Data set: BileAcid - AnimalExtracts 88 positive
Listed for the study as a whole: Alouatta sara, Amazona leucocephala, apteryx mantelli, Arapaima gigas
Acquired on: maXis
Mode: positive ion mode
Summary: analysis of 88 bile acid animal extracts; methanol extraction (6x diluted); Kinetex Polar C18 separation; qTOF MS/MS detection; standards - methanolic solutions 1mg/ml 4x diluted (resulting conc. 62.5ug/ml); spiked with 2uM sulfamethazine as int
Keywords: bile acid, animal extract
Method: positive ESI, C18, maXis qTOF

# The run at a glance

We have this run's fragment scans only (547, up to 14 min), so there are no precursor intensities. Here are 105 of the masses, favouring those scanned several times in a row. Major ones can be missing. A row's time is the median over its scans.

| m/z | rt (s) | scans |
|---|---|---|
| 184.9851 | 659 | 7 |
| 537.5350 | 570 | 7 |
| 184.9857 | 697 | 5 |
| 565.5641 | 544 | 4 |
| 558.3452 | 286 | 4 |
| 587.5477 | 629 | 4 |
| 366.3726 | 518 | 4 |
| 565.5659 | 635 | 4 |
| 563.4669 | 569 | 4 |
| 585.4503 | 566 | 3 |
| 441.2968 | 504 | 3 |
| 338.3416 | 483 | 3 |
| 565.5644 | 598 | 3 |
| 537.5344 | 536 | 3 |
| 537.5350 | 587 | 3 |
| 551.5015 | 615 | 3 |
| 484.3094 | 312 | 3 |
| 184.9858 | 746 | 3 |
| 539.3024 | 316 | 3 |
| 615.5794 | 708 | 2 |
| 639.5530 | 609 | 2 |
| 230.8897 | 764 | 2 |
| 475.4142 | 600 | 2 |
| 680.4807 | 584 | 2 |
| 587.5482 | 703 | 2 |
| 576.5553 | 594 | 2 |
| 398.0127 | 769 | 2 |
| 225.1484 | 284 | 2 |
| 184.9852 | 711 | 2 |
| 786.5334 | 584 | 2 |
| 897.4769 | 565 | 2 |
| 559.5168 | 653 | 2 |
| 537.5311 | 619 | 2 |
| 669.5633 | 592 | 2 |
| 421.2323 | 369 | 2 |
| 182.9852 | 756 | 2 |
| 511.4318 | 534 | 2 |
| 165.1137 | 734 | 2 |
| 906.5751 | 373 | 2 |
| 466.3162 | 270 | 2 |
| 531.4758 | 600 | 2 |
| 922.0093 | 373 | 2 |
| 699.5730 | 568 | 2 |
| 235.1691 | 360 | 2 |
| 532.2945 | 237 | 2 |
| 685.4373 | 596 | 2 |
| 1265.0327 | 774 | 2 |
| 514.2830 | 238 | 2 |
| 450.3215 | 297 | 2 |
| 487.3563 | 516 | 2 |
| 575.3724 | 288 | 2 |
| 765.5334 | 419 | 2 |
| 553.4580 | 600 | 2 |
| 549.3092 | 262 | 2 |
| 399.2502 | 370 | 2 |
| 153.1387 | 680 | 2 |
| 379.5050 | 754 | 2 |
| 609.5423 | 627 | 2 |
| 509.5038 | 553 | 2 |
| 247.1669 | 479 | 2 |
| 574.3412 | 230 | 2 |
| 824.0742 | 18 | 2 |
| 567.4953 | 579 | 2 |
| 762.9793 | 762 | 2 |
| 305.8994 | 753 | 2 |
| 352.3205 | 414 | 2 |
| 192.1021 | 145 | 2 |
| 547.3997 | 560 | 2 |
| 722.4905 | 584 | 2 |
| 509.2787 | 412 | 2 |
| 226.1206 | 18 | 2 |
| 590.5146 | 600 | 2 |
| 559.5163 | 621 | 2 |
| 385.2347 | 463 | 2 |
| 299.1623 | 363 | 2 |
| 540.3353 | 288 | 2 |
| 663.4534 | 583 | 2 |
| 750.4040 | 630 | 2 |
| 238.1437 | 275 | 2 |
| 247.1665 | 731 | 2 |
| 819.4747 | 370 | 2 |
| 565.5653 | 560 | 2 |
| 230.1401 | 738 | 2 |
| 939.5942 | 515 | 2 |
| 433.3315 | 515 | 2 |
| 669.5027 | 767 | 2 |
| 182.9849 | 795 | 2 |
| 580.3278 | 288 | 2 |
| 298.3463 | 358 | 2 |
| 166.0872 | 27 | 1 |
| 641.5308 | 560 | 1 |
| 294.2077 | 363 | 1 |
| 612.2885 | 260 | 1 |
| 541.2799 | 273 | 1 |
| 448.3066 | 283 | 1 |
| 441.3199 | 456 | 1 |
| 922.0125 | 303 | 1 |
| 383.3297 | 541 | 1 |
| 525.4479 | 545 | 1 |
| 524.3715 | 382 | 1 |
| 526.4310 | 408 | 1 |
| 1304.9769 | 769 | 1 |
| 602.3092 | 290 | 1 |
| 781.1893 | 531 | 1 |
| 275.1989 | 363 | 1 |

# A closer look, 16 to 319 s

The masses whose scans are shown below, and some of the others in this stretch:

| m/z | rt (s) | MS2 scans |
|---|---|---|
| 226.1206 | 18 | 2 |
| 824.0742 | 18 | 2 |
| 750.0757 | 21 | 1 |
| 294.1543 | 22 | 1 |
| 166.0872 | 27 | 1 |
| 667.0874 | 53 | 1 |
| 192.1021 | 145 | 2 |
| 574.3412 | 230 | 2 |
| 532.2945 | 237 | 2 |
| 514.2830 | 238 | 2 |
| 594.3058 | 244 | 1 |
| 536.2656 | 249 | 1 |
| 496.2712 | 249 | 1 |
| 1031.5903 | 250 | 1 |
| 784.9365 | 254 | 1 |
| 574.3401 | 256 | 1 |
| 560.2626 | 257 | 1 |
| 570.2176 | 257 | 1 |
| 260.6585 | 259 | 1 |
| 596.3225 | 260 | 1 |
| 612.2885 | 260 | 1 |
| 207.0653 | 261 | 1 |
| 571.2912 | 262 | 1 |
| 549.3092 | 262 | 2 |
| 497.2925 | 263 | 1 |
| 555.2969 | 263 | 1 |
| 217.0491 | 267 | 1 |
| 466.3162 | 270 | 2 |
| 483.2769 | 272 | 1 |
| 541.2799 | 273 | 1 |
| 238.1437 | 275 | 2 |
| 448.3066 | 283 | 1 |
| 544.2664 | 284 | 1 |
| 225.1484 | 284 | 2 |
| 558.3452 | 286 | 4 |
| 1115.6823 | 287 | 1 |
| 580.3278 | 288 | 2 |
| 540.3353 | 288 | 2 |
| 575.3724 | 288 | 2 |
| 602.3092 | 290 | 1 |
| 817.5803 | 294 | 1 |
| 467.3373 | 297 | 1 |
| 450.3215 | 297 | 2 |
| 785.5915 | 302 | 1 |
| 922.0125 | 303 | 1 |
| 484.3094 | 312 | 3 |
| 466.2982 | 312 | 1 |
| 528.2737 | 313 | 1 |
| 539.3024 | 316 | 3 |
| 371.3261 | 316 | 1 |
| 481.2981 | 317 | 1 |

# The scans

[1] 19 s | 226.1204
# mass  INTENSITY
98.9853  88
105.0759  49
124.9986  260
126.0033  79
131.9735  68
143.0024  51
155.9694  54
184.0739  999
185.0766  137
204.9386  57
Tentative composition C8H21NO4P+. This spectrum alone may not be enough to confirm it.
Peak formulas, by exact mass:
184.0739 C5H15NO4P+

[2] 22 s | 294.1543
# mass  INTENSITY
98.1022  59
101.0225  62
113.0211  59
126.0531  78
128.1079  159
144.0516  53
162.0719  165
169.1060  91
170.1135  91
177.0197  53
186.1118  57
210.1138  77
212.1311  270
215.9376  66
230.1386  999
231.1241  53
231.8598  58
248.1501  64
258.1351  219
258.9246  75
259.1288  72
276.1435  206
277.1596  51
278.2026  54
Composition C12H24NO7+; not identified further.
Peak formulas, by exact mass:
101.0225 C4H5O3+
186.1118 C9H16NO3+
230.1386 C11H20NO4+
276.1435 C12H22NO6+

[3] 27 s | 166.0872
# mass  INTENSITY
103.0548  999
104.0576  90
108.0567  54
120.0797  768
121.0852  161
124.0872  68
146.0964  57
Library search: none. Formula: undetermined.

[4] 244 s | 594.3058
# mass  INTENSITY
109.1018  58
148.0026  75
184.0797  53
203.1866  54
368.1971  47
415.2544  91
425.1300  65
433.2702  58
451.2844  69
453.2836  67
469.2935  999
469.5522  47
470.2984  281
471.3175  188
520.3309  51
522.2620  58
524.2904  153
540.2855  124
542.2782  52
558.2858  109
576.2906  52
Likely formula C29H49NO8S ([M+Na]+, ion C29H49NNaO8S+).
Peak formulas, by exact mass:
109.1018 C8H13+
184.0797 C9H14NOS+
451.2844 C24H44NaO4S+
453.2836 C25H41O7+
469.2935 C27H42NaO5+
542.2782 C27H44NO8S+

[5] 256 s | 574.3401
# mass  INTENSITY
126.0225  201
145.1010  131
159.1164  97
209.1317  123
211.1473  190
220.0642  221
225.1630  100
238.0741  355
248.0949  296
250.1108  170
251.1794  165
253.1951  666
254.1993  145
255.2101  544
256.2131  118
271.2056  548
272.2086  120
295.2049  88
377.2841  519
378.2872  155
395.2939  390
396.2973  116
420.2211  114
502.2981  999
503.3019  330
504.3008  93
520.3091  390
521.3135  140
Likely CC(CCC(O)C(C)C(=O)NCCS(=O)(=O)O)C1CCC2C3C(O)CC4CC(O)CCC4(C)C3CC(O)C12C or a close isomer (C29H51NO8S, [M+H]+).
Peak formulas, by exact mass:
126.0225 C2H8NO3S+
145.1010 C11H13+
159.1164 C12H15+
209.1317 C16H17+
211.1473 C16H19+
220.0642 C8H14NO4S+
225.1630 C17H21+
238.0741 C8H16NO5S+
248.0949 C10H18NO4S+
250.1108 C10H20NO4S+
251.1794 C19H23+
253.1951 C19H25+
255.2101 C19H27+
271.2056 C19H27O+
295.2049 C21H27O+
377.2841 C27H37O+
395.2939 C27H39O2+
502.2981 C29H44NO4S+
520.3091 C29H46NO5S+

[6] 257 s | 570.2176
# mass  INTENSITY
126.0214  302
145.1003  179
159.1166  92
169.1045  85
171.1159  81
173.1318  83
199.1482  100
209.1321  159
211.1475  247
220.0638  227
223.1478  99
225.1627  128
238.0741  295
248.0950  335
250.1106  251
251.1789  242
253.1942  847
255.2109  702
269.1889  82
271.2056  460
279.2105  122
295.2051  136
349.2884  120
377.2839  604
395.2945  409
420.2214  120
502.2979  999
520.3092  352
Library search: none. Formula: undetermined. Fragments with one fitting formula: 173.1318 C13H17+, 159.1166 C12H15+.

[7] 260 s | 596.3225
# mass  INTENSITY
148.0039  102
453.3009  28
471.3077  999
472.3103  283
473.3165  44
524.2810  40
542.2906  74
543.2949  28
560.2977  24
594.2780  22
Elutes with scan 5, and together they fit one molecule, C29H51NO8S, as [M+H]+ there and [M+Na]+ here. So this ion is probably C29H51NNaO8S+.
Peak formulas, by exact mass:
148.0039 C2H7NNaO3S+
471.3077 C27H44NaO5+
Chance of each structure for C29H51NO8S [M+Na]+:
CC(CCC(O)C(C)C1C(O)CC2C3C(O)CC4CC(O)CCC4(C)C3CCC21C)C(=O)NCCS(=O)(=O)O (in silico) 7%
CC(CCC(O)C(C)C1CCC2C3C(O)CC4CC(O)CCC4(C)C3CC(O)C12C)C(=O)NCCS(=O)(=O)O (in silico) 4%
CC(CCCC(C)C1CC(O)C2C3CC(O)C4(O)CC(O)CCC4(C)C3CCC12C)C(=O)NCCS(=O)(=O)O 4%
not listed 85%

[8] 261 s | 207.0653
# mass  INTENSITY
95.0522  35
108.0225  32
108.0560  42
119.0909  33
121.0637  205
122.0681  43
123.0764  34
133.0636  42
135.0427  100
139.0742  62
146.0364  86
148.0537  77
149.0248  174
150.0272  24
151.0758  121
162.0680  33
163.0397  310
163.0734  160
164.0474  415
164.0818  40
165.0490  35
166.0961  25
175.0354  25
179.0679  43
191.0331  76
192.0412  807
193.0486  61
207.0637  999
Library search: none. Formula: undetermined. Mass differences fit C3H2O3 to 121.0637.

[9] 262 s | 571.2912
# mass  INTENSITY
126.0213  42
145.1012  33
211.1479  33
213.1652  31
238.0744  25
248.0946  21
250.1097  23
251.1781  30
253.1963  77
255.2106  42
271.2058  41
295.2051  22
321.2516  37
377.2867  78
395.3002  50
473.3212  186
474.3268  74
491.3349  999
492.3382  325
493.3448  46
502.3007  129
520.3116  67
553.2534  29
Likely formula C27H48O9S ([M+Na]+, ion C27H48NaO9S+).
Peak formulas, by exact mass:
253.1963 C14H30NaS+
255.2106 C19H27+
271.2058 C19H27O+
377.2867 C24H41OS+
395.3002 C20H43O7+
491.3349 C27H48NaO6+
Chance of each structure for C27H48O9S [M+Na]+:
5beta-scymnol sulfate, CC(CCC(O)C(CO)COS(=O)(=O)O)C1CCC2C3C(O)CC4CC(O)CCC4(C)C3CC(O)C12C 14%
CC(CCCC(C)C1C(O)C(O)C2C1(C)CCC1C3(C)CCC(O)CC3CC(O)C12O)COS(=O)(=O)O 3%
CC(CO)CCCC(C)C1C(O)C(O)C2C1(C)CCC1C3(C)CCC(O)CC3C(OS(=O)(=O)O)CC12O 3%
not listed 80%

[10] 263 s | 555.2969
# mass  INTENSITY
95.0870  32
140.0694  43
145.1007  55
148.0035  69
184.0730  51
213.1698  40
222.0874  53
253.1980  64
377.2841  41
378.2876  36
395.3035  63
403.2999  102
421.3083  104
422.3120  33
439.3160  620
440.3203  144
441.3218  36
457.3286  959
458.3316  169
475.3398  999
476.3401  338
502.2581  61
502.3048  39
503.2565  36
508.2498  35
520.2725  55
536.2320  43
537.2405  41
Likely formula C27H48O8S ([M+Na]+, ion C27H48NaO8S+).
Peak formulas, by exact mass:
145.1007 C11H13+
253.1980 C16H29S+
377.2841 C22H42NaOS+
403.2999 C24H44NaOS+
457.3286 C27H46NaO4+
475.3398 C27H48NaO5+

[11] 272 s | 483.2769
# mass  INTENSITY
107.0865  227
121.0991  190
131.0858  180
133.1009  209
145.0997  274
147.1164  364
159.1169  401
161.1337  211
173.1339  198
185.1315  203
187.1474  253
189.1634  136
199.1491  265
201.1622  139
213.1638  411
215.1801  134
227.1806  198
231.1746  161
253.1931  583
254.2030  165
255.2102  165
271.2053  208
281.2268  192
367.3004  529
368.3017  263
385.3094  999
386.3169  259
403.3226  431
Likely formula C26H46O8S ([M+H-2H2O]+, ion C26H43O6S+).
Peak formulas, by exact mass:
131.0858 C10H11+
133.1009 C10H13+
147.1164 C11H15+
159.1169 C12H15+
185.1315 C14H17+
187.1474 C14H19+
189.1634 C14H21+
213.1638 C16H21+
215.1801 C16H23+
231.1746 C16H23O+
254.2030 C19H26+•
255.2102 C19H27+
271.2053 C19H27O+
281.2268 C21H29+
385.3094 C26H41O2+
386.3169 C26H42O2+•

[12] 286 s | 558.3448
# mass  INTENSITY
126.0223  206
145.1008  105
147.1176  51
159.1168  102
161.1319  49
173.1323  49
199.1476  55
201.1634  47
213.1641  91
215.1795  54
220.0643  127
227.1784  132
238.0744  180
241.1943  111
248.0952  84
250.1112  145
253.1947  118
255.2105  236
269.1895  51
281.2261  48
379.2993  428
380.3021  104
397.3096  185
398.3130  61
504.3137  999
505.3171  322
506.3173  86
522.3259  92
Composition C29H52NO7S+; not identified further. Class: Steroids and steroid derivatives.
Peak formulas, by exact mass:
126.0223 C2H8NO3S+
145.1008 C11H13+
147.1176 C11H15+
159.1168 C12H15+
161.1319 C12H17+
173.1323 C13H17+
199.1476 C15H19+
201.1634 C15H21+
213.1641 C16H21+
215.1795 C16H23+
220.0643 C8H14NO4S+
227.1784 C17H23+
238.0744 C8H16NO5S+
241.1943 C18H25+
248.0952 C10H18NO4S+
250.1112 C10H20NO4S+
253.1947 C19H25+
255.2105 C19H27+
269.1895 C19H25O+
281.2261 C21H29+
379.2993 C27H39O+
397.3096 C27H41O2+
504.3137 C29H46NO4S+
522.3259 C29H48NO5S+

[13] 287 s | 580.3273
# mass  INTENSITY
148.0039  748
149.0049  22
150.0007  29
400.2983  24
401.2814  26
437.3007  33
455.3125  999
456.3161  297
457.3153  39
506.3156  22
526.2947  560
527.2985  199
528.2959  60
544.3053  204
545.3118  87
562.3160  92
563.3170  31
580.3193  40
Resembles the [M+Na]+ spectrum of Taurocholic acid (CC(CCC(=O)NCCS(=O)(=O)O)C1CCC2C3C(O)CC4CC(O)CCC4(C)C3CC(O)C12C, m/z 538.2809); the precursor differs by +C3H6. (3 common, 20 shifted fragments) Likely C29H51NO7S, observed as [M+Na]+. Treat the relationship as a lead only.
Peak formulas, by exact mass:
148.0039 C2H7NNaO3S+
455.3125 C27H44NaO4+
506.3156 C25H48NO7S+
528.2959 C25H47NNaO7S+
562.3160 C29H49NNaO6S+

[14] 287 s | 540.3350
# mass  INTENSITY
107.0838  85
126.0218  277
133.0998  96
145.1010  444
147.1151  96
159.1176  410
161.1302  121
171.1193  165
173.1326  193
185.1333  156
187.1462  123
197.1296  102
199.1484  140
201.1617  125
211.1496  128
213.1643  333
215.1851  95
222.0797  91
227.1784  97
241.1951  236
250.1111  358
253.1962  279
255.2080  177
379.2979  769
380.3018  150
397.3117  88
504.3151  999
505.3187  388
Composition C29H50NO6S+; not identified further.
Peak formulas, by exact mass:
126.0218 C2H8NO3S+
145.1010 C11H13+
159.1176 C12H15+
171.1193 C10H19S+
173.1326 C13H17+
199.1484 C15H19+
213.1643 C16H21+
222.0797 C8H16NO4S+
227.1784 C17H23+
241.1951 C18H25+
250.1111 C10H20NO4S+
379.2979 C27H39O+
397.3117 C24H45O2S+
504.3151 C29H46NO4S+

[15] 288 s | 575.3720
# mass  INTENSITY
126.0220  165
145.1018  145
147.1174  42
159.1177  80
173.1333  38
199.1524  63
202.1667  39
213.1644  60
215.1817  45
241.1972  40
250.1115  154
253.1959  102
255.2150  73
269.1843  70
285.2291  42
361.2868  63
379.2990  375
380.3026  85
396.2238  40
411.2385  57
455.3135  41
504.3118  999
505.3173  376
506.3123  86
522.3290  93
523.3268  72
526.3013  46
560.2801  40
Appears at about the same time as scan 13, and the two masses fit one molecule, C29H51NO7S, as [M+Na]+ there and [M+NH4]+ here. That would make the ion C29H55N2O7S+.
Peak formulas, by exact mass:
126.0220 C2H8NO3S+
145.1018 C11H13+
147.1174 C11H15+
213.1644 C16H21+
215.1817 C13H27S+
250.1115 C10H20NO4S+
361.2868 C19H41N2O2S+
411.2385 C22H35O7+
455.3135 C21H47N2O6S+
Chance of each structure for C29H51NO7S [M+NH4]+:
CC(CCCC(C)C1CCC2C3C(O)CC4CC(O)CCC4(C)C3CC(O)C12C)C(=O)NCCS(=O)(=O)O 47%
not listed 53%

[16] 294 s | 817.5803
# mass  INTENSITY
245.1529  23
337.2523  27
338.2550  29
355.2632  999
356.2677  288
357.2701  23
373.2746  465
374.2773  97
Composition C48H81O10+; not identified further.
Peak formulas, by exact mass:
355.2632 C24H35O2+
373.2746 C24H37O3+

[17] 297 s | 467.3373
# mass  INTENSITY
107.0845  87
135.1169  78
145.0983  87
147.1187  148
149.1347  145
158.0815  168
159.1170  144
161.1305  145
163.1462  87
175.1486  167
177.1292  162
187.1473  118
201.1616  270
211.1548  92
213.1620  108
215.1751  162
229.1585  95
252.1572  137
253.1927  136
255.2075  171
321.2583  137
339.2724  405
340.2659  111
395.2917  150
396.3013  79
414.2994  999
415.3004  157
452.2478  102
Composition C27H47O6+; not identified further. A better scan would help confirm this.

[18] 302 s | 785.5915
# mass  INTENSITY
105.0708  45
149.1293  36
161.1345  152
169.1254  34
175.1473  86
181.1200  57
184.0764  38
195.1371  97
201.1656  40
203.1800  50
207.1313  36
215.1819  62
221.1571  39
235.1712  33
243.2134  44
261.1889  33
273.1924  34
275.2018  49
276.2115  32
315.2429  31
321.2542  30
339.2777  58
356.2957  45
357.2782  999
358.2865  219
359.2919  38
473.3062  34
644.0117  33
Composition C48H81O8+; not identified further.
Peak formulas, by exact mass:
175.1473 C13H19+
195.1371 C12H19O2+
203.1800 C15H23+
357.2782 C24H37O2+
358.2865 C24H38O2+•

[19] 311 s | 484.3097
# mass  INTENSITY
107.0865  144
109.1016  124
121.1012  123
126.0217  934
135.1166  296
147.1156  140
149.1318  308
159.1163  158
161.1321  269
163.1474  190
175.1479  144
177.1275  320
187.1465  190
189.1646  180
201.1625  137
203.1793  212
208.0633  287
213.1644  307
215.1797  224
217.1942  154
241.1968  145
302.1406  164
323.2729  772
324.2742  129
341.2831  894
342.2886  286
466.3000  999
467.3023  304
Putatively Taurolithocholic acid (C26H45NO5S, [M+H]+): C1(C(C)CCC(=O)NCCS(=O)(=O)O)CCC2C3CCC4CC(O)CCC4(C)C3CCC12C.
Peak formulas, by exact mass:
109.1016 C8H13+
121.1012 C9H13+
126.0217 C2H8NO3S+
135.1166 C10H15+
149.1318 C11H17+
159.1163 C12H15+
161.1321 C12H17+
163.1474 C12H19+
175.1479 C13H19+
177.1275 C12H17O+
203.1793 C15H23+
208.0633 C7H14NO4S+
213.1644 C16H21+
215.1797 C16H23+
217.1942 C16H25+
323.2729 C24H35+
341.2831 C24H37O+

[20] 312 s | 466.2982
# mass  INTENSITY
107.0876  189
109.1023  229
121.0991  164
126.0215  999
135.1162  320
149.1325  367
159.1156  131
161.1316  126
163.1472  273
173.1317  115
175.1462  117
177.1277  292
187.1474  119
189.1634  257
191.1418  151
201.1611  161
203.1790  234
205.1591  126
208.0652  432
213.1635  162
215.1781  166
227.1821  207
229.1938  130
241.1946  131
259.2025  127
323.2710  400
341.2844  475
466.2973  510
Appears at about the same time as scan 19, and the two masses fit one molecule, C26H45NO5S, as [M+H]+ there and [M+H-H2O]+ here. That would make the ion C26H44NO4S+.
Peak formulas, by exact mass:
126.0215 C2H8NO3S+
135.1162 C10H15+
149.1325 C11H17+
161.1316 C12H17+
163.1472 C12H19+
173.1317 C13H17+
177.1277 C12H17O+
187.1474 C14H19+
189.1634 C14H21+
203.1790 C15H23+
205.1591 C14H21O+
213.1635 C16H21+
227.1821 C14H27S+
241.1946 C18H25+
341.2844 C24H37O+
466.2973 precursor

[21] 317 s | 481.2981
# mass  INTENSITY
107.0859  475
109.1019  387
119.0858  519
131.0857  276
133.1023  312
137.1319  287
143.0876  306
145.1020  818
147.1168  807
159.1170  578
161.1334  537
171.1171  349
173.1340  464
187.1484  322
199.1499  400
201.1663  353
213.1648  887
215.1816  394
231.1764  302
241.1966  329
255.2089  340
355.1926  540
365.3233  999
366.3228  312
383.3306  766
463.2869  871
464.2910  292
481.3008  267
Likely formula C27H48O7S ([M+H-2H2O]+, ion C27H45O5S+).
Peak formulas, by exact mass:
107.0859 C8H11+
109.1019 C8H13+
119.0858 C9H11+
131.0857 C10H11+
137.1319 C10H17+
145.1020 C11H13+
147.1168 C11H15+
159.1170 C12H15+
171.1171 C13H15+
187.1484 C14H19+
201.1663 C12H25S+
355.1926 C19H31O4S+
365.3233 C24H45S+
383.3306 C27H43O+
463.2869 C27H43O4S+
481.3008 precursor
Chance of each structure for C27H48O7S [M+H-2H2O]+:
CC(CCCC(C)C1CCC2C3C(O)CC4CC(O)CCC4(C)C3CC(O)C12C)COS(=O)(=O)O (in silico) 10%
not listed 90%

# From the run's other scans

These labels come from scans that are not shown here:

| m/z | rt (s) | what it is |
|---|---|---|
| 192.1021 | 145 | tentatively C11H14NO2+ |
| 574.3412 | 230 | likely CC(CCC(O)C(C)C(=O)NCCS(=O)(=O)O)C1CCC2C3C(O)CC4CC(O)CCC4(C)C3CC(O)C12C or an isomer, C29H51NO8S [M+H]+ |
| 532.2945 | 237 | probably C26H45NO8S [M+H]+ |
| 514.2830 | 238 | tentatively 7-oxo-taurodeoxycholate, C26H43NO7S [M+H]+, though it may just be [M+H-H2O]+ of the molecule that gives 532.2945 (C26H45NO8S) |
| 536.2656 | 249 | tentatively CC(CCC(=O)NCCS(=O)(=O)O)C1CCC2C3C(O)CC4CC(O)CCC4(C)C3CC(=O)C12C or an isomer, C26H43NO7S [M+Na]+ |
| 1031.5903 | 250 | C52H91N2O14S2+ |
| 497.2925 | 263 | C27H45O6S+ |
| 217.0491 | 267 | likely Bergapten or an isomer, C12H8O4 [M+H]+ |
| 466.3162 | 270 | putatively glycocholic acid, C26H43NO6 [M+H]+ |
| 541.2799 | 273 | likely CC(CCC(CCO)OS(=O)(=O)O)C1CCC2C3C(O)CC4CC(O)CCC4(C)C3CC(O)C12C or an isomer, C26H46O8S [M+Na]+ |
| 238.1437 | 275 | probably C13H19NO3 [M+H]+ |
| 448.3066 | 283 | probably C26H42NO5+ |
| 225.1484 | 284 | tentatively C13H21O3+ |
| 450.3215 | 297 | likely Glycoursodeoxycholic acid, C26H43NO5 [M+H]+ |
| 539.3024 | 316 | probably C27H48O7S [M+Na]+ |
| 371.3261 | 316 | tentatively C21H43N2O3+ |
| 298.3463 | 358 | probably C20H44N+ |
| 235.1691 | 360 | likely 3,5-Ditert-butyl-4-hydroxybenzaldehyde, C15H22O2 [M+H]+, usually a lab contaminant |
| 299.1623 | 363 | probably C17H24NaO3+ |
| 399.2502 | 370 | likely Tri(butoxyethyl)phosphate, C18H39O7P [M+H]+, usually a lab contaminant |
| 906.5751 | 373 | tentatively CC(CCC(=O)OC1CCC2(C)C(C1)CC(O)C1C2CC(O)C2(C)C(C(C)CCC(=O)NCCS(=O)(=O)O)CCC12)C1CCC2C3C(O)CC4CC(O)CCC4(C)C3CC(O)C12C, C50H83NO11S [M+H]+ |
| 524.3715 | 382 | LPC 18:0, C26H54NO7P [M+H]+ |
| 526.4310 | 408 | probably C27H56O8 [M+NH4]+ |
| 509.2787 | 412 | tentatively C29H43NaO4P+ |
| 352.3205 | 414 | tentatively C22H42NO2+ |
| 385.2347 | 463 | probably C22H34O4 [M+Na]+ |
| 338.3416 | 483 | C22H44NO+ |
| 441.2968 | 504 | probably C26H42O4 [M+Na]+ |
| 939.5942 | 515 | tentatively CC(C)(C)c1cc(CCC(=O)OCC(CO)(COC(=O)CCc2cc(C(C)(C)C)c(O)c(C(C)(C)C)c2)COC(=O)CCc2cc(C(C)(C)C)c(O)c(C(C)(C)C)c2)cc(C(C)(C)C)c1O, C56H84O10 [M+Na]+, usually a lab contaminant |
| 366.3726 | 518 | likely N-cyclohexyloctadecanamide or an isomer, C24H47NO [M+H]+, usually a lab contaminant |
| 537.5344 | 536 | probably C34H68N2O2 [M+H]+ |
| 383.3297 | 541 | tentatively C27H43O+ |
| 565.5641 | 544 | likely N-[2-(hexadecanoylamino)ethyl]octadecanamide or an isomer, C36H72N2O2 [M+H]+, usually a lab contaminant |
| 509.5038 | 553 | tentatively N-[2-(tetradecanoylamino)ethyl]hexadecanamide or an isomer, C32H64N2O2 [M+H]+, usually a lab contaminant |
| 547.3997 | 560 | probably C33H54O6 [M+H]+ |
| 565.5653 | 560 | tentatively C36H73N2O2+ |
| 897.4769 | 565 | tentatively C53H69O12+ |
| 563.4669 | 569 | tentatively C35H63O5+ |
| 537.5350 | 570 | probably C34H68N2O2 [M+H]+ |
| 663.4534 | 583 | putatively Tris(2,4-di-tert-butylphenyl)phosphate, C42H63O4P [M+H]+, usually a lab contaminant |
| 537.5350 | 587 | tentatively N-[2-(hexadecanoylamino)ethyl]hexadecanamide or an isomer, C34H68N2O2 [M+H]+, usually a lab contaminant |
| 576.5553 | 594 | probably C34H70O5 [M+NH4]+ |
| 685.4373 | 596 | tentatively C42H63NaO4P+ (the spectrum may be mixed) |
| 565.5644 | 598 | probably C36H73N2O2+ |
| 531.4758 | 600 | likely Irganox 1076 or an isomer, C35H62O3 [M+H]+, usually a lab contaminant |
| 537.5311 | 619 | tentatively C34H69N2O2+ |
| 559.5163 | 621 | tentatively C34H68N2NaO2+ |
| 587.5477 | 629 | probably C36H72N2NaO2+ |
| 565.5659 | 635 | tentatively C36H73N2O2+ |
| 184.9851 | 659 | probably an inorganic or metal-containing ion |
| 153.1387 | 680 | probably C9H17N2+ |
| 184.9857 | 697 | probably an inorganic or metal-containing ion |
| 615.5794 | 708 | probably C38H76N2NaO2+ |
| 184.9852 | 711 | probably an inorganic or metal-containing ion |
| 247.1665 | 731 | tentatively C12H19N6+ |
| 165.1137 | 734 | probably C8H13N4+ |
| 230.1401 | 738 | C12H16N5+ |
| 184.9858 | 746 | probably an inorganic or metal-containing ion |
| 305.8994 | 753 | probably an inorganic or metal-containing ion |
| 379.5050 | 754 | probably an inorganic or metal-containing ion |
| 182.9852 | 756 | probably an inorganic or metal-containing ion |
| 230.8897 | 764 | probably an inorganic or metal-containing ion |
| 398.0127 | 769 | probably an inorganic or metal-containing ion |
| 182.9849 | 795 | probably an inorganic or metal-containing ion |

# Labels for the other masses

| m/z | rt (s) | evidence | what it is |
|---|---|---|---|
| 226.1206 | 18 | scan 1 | tentatively C8H21NO4P+ |
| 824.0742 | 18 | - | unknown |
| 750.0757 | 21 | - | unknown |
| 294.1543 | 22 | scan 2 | C12H24NO7+ |
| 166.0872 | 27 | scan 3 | unknown |
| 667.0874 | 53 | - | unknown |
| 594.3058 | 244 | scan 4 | probably C29H49NO8S [M+Na]+ |
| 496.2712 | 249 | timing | probably [M+H-H2O]+ of the molecule that gives 536.2656 (C26H43NO7S) |
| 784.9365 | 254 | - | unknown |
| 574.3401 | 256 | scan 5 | likely CC(CCC(O)C(C)C(=O)NCCS(=O)(=O)O)C1CCC2C3C(O)CC4CC(O)CCC4(C)C3CC(O)C12C or an isomer, C29H51NO8S [M+H]+ |
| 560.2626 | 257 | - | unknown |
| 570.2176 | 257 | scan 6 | unknown |
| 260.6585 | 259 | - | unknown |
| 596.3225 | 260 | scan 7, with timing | probably [M+Na]+ of the molecule that gives 574.3401 (C29H51NO8S) |
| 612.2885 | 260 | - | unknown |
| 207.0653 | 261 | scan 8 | unknown |
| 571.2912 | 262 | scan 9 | probably C27H48O9S [M+Na]+ |
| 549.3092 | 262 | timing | probably [M+H]+ of the molecule that gives 571.2912 (C27H48O9S) |
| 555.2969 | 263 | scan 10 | probably C27H48O8S [M+Na]+ |
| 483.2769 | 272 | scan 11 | probably C26H46O8S [M+H-2H2O]+ |
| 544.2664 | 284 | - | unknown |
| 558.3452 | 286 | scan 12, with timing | probably [M+H]+ of the molecule that gives 575.3724 (C29H51NO7S) |
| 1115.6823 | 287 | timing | probably [2M+H]+ of the molecule that gives 575.3724 (C29H51NO7S) |
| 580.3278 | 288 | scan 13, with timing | probably [M+Na]+ of the molecule that gives 575.3724 (C29H51NO7S) |
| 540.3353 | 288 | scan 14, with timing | probably [M+H-H2O]+ of the molecule that gives 575.3724 (C29H51NO7S) |
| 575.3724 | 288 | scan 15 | probably C29H51NO7S [M+NH4]+ |
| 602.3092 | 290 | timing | probably [M+2Na-H]+ of the molecule that gives 575.3724 (C29H51NO7S) |
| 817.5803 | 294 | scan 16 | C48H81O10+ |
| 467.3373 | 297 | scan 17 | probably C27H47O6+ |
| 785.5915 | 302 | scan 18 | C48H81O8+ |
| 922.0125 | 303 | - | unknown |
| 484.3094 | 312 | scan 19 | putatively Taurolithocholic acid, C26H45NO5S [M+H]+ |
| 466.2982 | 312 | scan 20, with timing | probably [M+H-H2O]+ of the molecule that gives 484.3094 (putatively Taurolithocholic acid) |
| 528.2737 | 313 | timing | probably [M+2Na-H]+ of the molecule that gives 484.3094 (putatively Taurolithocholic acid) |
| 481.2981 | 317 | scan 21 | probably C27H48O7S [M+H-2H2O]+ |
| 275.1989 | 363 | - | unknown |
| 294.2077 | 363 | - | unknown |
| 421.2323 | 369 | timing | probably [M+Na]+ of the molecule that gives 399.2502 (likely Tri(butoxyethyl)phosphate), usually a lab contaminant |
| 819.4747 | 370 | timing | probably [2M+Na]+ of the molecule that gives 399.2502 (likely Tri(butoxyethyl)phosphate), usually a lab contaminant |
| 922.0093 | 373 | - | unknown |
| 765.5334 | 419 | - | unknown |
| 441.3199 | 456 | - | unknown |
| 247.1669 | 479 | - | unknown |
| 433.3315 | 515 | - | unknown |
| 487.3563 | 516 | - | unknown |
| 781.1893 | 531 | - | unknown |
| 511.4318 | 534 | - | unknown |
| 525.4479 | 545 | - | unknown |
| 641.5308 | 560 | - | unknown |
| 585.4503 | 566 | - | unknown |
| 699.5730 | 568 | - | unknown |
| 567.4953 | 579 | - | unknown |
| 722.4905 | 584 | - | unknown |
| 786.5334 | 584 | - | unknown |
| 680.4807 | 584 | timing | probably [M+NH4]+ of the molecule that gives 663.4534 (putatively Tris(2,4-di-tert-butylphenyl)phosphate), usually a lab contaminant |
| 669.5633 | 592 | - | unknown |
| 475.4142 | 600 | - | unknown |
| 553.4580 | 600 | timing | probably [M+Na]+ of the molecule that gives 531.4758 (likely Irganox 1076 or an isomer), usually a lab contaminant |
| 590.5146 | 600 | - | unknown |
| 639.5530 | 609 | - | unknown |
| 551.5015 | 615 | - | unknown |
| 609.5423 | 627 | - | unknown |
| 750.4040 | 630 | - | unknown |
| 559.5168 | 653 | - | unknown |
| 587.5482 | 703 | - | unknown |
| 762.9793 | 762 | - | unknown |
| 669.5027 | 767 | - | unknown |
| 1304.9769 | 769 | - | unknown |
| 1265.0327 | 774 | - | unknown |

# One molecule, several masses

- At 249 s, 2 masses probably come from one molecule, tentatively CC(CCC(=O)NCCS(=O)(=O)O)C1CCC2C3C(O)CC4CC(O)CCC4(C)C3CC(=O)C12C or an isomer (C26H43NO7S): 536.2656 [M+Na]+ and 496.2712 [M+H-H2O]+.
- At 256 s, 2 masses probably come from one molecule, likely CC(CCC(O)C(C)C(=O)NCCS(=O)(=O)O)C1CCC2C3C(O)CC4CC(O)CCC4(C)C3CC(O)C12C or an isomer (C29H51NO8S): 574.3401 [M+H]+ and 596.3225 [M+Na]+.
- At 262 s, 2 masses probably come from one molecule, C27H48O9S: 571.2912 [M+Na]+ and 549.3092 [M+H]+.
- At 288 s, 6 masses probably come from one molecule, C29H51NO7S: 575.3724 [M+NH4]+, 558.3452 [M+H]+, 580.3278 [M+Na]+, 540.3353 [M+H-H2O]+, 602.3092 [M+2Na-H]+ and 1115.6823 [2M+H]+.
- At 312 s, 3 masses probably come from one molecule, putatively Taurolithocholic acid (C26H45NO5S): 484.3094 [M+H]+, 466.2982 [M+H-H2O]+ and 528.2737 [M+2Na-H]+.
- At 370 s, 3 masses probably come from one molecule, likely Tri(butoxyethyl)phosphate (C18H39O7P), usually a lab contaminant: 399.2502 [M+H]+, 421.2323 [M+Na]+ and 819.4747 [2M+Na]+.
- At 583 s, 2 masses probably come from one molecule, putatively Tris(2,4-di-tert-butylphenyl)phosphate (C42H63O4P), usually a lab contaminant: 663.4534 [M+H]+ and 680.4807 [M+NH4]+.
- At 600 s, 2 masses probably come from one molecule, likely Irganox 1076 or an isomer (C35H62O3), usually a lab contaminant: 531.4758 [M+H]+ and 553.4580 [M+Na]+.